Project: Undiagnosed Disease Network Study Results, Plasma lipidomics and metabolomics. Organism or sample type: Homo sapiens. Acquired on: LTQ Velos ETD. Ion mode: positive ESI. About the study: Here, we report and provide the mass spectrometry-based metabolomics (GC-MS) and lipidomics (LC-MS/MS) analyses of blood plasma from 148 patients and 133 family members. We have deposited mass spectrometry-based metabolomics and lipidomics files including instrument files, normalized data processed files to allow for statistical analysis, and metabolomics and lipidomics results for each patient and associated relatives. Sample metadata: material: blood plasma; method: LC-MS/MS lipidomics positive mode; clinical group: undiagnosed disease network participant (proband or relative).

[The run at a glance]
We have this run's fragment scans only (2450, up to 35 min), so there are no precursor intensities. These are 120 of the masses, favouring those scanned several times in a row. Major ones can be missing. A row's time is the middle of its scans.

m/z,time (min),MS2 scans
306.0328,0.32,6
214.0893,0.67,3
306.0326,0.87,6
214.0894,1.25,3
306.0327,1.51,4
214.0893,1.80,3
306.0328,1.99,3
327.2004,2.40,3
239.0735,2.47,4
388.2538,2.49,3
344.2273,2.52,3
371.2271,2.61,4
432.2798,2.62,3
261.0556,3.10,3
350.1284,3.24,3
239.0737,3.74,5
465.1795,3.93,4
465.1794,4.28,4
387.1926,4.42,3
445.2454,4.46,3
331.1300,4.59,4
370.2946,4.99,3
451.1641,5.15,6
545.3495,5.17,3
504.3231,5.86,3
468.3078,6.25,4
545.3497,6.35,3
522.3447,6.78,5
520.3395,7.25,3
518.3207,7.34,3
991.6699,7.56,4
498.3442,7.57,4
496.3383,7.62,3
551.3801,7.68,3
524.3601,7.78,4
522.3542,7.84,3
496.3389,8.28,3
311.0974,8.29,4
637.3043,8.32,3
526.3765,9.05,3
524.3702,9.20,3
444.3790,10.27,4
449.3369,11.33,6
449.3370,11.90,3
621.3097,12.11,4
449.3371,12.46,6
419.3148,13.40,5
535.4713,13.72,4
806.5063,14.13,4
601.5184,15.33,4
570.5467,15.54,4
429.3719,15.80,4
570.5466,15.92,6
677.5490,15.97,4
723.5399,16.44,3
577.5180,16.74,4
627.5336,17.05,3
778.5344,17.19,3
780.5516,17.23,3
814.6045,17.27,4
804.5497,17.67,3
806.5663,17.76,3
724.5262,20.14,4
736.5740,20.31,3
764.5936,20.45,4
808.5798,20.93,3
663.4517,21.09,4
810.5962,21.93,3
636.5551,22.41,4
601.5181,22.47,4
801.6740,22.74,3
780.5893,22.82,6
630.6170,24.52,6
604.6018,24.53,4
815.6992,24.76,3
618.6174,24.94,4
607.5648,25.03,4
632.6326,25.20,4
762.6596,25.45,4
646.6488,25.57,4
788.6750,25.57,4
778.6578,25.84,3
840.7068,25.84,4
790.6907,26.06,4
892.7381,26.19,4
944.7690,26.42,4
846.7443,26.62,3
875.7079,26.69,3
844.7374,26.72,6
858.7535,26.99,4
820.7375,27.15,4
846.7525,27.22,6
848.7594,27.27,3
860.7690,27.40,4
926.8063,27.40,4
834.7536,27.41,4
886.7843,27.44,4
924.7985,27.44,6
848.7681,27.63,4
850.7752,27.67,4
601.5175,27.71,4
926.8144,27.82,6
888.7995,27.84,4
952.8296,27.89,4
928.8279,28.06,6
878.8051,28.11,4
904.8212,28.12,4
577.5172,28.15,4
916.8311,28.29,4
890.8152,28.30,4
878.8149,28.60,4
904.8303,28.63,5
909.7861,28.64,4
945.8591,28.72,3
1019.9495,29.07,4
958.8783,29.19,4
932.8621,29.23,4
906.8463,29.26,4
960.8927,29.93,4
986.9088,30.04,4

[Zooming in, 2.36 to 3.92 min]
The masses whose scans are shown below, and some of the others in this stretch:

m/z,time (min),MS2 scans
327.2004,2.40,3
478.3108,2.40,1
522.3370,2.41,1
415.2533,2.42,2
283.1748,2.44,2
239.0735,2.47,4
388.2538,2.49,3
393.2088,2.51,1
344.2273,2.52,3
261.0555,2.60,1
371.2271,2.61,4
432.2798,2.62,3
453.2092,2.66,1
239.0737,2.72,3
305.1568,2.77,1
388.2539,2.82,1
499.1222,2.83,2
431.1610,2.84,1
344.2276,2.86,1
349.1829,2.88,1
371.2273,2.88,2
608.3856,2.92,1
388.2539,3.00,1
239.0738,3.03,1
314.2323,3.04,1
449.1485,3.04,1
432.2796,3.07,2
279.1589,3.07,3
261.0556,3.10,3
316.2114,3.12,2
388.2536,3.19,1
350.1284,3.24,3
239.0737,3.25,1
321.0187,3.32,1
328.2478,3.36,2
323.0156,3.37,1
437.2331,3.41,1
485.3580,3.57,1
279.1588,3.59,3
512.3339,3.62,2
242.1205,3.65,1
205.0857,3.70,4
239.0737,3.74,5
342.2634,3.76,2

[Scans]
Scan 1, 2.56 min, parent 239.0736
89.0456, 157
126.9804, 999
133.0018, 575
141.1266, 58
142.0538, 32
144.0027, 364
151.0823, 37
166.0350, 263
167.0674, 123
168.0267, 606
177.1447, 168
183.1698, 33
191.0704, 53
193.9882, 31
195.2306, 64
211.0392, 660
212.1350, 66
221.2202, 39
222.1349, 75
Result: Composition C10H9F2N4O+; not identified further. A better scan would help confirm this. Much of the strong signal is not assigned to this ion.

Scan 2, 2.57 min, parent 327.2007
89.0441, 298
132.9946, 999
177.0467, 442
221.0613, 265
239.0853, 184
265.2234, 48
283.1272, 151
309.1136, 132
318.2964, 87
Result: Composition C14H31O8+; not identified further. A better scan would help confirm this. Much of the strong signal is not assigned to this ion.

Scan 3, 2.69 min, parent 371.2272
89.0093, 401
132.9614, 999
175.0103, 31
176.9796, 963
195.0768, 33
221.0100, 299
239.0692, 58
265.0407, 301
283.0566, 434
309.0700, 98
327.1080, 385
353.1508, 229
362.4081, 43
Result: Composition C16H35O9+; not identified further. A better scan would help confirm this. Much of the strong signal is not assigned to this ion.

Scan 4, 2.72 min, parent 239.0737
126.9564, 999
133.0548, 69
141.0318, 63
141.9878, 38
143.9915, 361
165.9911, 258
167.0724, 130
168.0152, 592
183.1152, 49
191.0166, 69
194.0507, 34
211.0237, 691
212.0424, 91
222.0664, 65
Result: Composition C10H9F2N4O+; not identified further. A better scan would help confirm this. Much of the strong signal is not assigned to this ion.

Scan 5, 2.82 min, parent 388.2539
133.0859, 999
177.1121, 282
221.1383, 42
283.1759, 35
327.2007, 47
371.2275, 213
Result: Best structure, with high confidence: Octaethylene glycol, OCCOCCOCCOCCOCCOCCOCCOCCO (C16H34O9, [M+NH4]+). Confidence 0.92.
Fragment ions:
  m/z 133.0859 C6H13O3+ (*CCOCCOCCO)
  m/z 177.1121 C8H17O4+ (*CCOCCOCCOCCO)
  m/z 327.2007 C14H31O8+ (*OCCOCCOCCOCCOCCOCCOCCO)
  m/z 371.2275 C16H35O9+ (NH3 lost)
Structure candidates for C16H34O9 [M+NH4]+, most likely first:
  Octaethylene glycol, OCCOCCOCCOCCOCCOCCOCCOCCO 92%
  other 8%

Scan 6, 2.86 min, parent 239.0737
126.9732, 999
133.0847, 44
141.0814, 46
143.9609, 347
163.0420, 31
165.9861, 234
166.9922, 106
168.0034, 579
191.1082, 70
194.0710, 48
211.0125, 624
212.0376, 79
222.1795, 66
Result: Composition C10H9F2N4O+; not identified further. A better scan would help confirm this. Much of the strong signal is not assigned to this ion.

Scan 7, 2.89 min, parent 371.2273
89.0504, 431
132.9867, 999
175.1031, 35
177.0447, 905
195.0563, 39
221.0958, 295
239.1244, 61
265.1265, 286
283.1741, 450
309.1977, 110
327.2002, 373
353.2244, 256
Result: Appears at about the same time as scan 5, and the two masses fit one molecule, C16H34O9, as [M+NH4]+ there and [M+H]+ here. The ion is then C16H35O9+.

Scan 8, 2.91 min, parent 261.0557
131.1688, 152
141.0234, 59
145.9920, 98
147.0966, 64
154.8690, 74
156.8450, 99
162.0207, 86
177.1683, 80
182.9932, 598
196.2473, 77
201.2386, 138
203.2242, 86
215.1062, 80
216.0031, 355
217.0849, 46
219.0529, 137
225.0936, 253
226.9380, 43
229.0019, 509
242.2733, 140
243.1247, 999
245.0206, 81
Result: Best ion formula, uncertain: C10H8F2N4NaO+. Another ion of the same compound would help confirm this. Much of the strong signal is not assigned to this ion.

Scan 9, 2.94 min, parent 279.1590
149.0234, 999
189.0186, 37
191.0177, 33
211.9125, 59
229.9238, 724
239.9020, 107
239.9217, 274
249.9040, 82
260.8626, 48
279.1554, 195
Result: [M+H]+ of C16H22O4; a weak lead is Dibutyl phthalate, CCCCOC(=O)c1ccccc1C(=O)OCCCC or something close to it.

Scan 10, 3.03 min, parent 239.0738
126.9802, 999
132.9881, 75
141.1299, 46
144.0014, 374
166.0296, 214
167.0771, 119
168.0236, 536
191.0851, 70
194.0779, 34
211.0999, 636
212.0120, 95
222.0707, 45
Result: Best ion formula, uncertain: C10H9F2N4O+. A better scan would help confirm this. Much of the strong signal is not assigned to this ion.

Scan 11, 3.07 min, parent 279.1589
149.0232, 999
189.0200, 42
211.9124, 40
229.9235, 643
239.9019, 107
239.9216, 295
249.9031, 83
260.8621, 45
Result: [M+H]+ of C16H22O4; a weak lead is Dibutyl phthalate, CCCCOC(=O)c1ccccc1C(=O)OCCCC or something close to it.

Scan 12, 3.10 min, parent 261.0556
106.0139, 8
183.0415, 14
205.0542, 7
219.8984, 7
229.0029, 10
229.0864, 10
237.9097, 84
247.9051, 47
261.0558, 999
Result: Composition C10H8F2N4NaO+; not identified further. Another ion of the same compound would help confirm this.

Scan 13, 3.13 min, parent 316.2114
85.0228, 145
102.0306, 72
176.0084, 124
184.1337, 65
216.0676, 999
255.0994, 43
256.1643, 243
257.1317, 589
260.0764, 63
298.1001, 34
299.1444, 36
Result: Best ion formula, uncertain: C16H30NO5+. A better scan would help confirm this. Much of the strong signal is not assigned to this ion.

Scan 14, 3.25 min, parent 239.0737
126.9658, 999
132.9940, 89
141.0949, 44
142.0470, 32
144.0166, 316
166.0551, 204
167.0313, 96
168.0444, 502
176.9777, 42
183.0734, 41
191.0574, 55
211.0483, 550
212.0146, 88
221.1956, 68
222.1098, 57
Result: Composition C10H9F2N4O+; not identified further. A better scan would help confirm this. Much of the strong signal is not assigned to this ion.

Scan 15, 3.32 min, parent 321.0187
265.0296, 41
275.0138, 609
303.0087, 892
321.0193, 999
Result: [M+H]+ of C15H10Cl2N2O2, probably lorazepam, O=C1Nc2ccc(Cl)cc2C(c2ccccc2Cl)=NC1O. Confidence 0.74. Class: Benzodiazepines.
Fragment ions:
  m/z 265.0296 C13H11Cl2N2+ (C2O2 lost)
  m/z 275.0138 C14H9Cl2N2+ (CH2O2 lost)
  m/z 303.0087 C15H9Cl2N2O+ (H2O lost)
  m/z 321.0193 C15H11Cl2N2O2+ precursor
Structure candidates for C15H10Cl2N2O2 [M+H]+, most likely first:
  lorazepam, O=C1Nc2ccc(Cl)cc2C(c2ccccc2Cl)=NC1O 74%
  3,7-dichloro-4-hydroxy-5-phenyl-3H-1,4-benzodiazepin-2-one, O=C1N=c2ccc(Cl)cc2=C(c2ccccc2)N(O)C1Cl 8%
  O=C1Cc2ccc(Cl)nc2C(c2ccccc2Cl)=NC1O 5%
  O=C1C(O)N=C(c2ccccc2Cl)c2ccccc2N1Cl 3%
  other 10%

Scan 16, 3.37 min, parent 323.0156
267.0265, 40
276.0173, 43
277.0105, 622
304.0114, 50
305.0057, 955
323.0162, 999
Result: Best ion formula, uncertain: C15H11Cl2N2O2+. The selected precursor is its M+2 isotope peak.

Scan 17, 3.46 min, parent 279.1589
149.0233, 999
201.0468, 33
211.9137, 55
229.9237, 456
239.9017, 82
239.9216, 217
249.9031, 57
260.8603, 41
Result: [M+H]+ of C16H22O4; a weak lead is Dibutyl phthalate, CCCCOC(=O)c1ccccc1C(=O)OCCCC or something close to it. Confidence 0.62.
Fragment ions:
  m/z 149.0233 C8H5O3+ (C8H18O lost)

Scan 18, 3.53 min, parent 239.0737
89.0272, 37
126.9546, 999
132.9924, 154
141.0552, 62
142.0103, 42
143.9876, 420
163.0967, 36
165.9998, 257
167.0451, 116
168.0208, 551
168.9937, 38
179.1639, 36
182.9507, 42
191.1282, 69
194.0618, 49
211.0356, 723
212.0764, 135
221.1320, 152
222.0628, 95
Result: Composition C10H9F2N4O+; not identified further. A better scan would help confirm this. Much of the strong signal is not assigned to this ion.

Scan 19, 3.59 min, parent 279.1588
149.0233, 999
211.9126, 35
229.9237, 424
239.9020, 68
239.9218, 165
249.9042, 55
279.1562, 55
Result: [M+H]+ of C16H22O4; a weak lead is Dibutyl phthalate, CCCCOC(=O)c1ccccc1C(=O)OCCCC or something close to it. Confidence 0.62.
Fragment ions:
  m/z 149.0233 C8H5O3+ (C8H18O lost)
  m/z 279.1562 C16H23O4+ precursor

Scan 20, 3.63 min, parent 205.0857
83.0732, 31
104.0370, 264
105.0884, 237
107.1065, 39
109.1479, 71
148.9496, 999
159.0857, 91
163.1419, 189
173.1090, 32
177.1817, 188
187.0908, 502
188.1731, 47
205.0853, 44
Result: Best ion formula, uncertain: C12H13O3+. A better scan would help confirm this. Much of the strong signal is not assigned to this ion.

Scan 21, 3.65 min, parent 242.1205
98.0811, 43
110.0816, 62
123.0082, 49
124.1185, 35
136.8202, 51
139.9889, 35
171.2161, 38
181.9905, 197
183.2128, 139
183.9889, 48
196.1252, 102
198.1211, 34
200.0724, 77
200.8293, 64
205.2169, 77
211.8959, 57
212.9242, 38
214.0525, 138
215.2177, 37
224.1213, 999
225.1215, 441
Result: Best ion formula, uncertain: C12H20NO2S+. A better scan would help confirm this. Much of the strong signal is not assigned to this ion.

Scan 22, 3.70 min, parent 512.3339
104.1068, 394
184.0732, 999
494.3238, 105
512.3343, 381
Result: Tentatively the lipid LPC 16:0;O (C24H50NO8P, [M+H]+). Confidence 0.99.
Fragment ions:
  m/z 104.1068 C5H14NO+
  m/z 184.0732 C5H15NO4P+
  m/z 494.3238 C24H49NO7P+ (H2O lost)
  m/z 512.3343 C24H51NO8P+ precursor

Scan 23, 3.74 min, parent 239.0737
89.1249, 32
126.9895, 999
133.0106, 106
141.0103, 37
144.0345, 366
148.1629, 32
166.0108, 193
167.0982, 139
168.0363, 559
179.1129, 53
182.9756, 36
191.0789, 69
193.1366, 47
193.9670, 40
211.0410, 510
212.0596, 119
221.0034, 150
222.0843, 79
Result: Composition C10H9F2N4O+; not identified further. A better scan would help confirm this. Much of the strong signal is not assigned to this ion.

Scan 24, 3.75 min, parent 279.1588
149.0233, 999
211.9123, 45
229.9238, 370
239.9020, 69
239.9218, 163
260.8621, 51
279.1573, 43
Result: [M+H]+ of C16H22O4; a weak lead is Dibutyl phthalate, CCCCOC(=O)c1ccccc1C(=O)OCCCC or something close to it. Confidence 0.61.
Fragment ions:
  m/z 149.0233 C8H5O3+ (C8H18O lost)
  m/z 279.1573 C16H23O4+ precursor

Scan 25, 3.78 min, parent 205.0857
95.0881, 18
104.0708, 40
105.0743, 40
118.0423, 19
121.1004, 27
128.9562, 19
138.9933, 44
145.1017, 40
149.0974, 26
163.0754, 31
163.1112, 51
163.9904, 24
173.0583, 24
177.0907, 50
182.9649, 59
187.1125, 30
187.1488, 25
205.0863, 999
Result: Best ion formula, uncertain: C12H13O3+. A better scan would help confirm this.

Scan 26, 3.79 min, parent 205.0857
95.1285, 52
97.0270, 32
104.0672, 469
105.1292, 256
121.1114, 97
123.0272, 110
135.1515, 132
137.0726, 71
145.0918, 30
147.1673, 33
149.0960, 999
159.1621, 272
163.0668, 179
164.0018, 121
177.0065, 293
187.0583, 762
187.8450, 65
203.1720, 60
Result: Best ion formula, uncertain: C12H13O3+. Much of the strong signal is not assigned to this ion.

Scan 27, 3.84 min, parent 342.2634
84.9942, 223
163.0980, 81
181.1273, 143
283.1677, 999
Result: Best ion formula, uncertain: C19H36NO4+. A better scan would help confirm this. Much of the strong signal is not assigned to this ion.

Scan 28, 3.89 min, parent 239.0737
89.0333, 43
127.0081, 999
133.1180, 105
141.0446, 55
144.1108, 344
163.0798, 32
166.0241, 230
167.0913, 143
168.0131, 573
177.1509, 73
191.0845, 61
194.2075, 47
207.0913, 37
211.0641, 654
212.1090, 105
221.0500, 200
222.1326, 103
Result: Composition C10H9F2N4O+; not identified further. A better scan would help confirm this. Much of the strong signal is not assigned to this ion.

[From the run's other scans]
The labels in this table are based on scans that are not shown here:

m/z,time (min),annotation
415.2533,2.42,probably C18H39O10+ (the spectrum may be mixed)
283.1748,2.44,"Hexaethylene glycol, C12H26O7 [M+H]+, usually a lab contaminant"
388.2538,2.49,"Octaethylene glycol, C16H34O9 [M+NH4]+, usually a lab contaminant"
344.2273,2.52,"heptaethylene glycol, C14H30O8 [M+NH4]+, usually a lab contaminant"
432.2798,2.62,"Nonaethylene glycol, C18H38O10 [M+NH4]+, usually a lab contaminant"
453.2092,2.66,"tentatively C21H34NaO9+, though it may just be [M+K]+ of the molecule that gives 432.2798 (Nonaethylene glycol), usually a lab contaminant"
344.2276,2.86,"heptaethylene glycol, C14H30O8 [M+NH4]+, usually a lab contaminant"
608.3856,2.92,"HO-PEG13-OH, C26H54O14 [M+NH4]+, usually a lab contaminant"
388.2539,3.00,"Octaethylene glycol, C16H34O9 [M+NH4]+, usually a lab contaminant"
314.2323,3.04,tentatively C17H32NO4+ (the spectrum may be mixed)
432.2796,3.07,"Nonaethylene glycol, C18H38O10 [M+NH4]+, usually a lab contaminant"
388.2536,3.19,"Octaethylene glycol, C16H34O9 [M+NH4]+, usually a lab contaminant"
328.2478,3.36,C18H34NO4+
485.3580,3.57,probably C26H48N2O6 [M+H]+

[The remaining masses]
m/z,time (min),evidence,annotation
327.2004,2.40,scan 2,probably C14H31O8+ (the spectrum may be mixed)
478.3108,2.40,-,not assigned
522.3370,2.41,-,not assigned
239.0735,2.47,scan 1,probably C10H9F2N4O+ (the spectrum may be mixed)
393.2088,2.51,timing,"probably [M+Na]+ of the molecule that gives 388.2538 (Octaethylene glycol), usually a lab contaminant"
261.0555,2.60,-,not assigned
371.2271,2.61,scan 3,probably C16H35O9+ (the spectrum may be mixed)
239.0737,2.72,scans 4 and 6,probably C10H9F2N4O+ (the spectrum may be mixed)
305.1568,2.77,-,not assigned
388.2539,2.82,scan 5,"Octaethylene glycol, C16H34O9 [M+NH4]+, usually a lab contaminant"
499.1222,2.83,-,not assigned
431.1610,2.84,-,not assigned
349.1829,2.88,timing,"probably [M+Na]+ of the molecule that gives 344.2276 (heptaethylene glycol), usually a lab contaminant"
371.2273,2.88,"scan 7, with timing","probably [M+H]+ of the molecule that gives 388.2539 (Octaethylene glycol), usually a lab contaminant"
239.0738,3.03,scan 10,tentatively C10H9F2N4O+ (the spectrum may be mixed)
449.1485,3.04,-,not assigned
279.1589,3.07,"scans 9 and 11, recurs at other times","tentatively Dibutyl phthalate or an isomer, C16H22O4 [M+H]+, usually a lab contaminant (perhaps background, or a peak's tail)"
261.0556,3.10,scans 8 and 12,tentatively C10H8F2N4NaO+ (the spectrum may be mixed)
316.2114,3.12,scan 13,tentatively C16H30NO5+ (the spectrum may be mixed)
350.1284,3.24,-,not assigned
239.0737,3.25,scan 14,probably C10H9F2N4O+ (the spectrum may be mixed)
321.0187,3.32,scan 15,"likely lorazepam, C15H10Cl2N2O2 [M+H]+"
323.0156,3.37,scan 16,perhaps an isotope peak of C15H11Cl2N2O2+
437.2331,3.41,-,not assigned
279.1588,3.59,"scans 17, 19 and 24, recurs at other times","tentatively Dibutyl phthalate or an isomer, C16H22O4 [M+H]+, usually a lab contaminant (perhaps background, or a peak's tail)"
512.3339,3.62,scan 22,"tentatively LPC 16:0;O, C24H50NO8P [M+H]+"
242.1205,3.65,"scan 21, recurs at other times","tentatively C12H20NO2S+ (the spectrum may be mixed) (perhaps background, or a peak's tail)"
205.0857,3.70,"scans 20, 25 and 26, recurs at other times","tentatively C12H13O3+ (the spectrum may be mixed) (perhaps background, or a peak's tail)"
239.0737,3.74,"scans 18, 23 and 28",probably C10H9F2N4O+ (the spectrum may be mixed)
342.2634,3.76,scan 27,tentatively C19H36NO4+ (the spectrum may be mixed)

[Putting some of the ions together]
- At 2.49 min, 2 masses probably come from one molecule, Octaethylene glycol (C16H34O9), usually a lab contaminant: 388.2538 [M+NH4]+ and 393.2088 [M+Na]+.
- At 2.82 min, 2 masses probably come from one molecule, Octaethylene glycol (C16H34O9), usually a lab contaminant: 388.2539 [M+NH4]+ and 371.2273 [M+H]+.
- At 2.86 min, 2 masses probably come from one molecule, heptaethylene glycol (C14H30O8), usually a lab contaminant: 344.2276 [M+NH4]+ and 349.1829 [M+Na]+.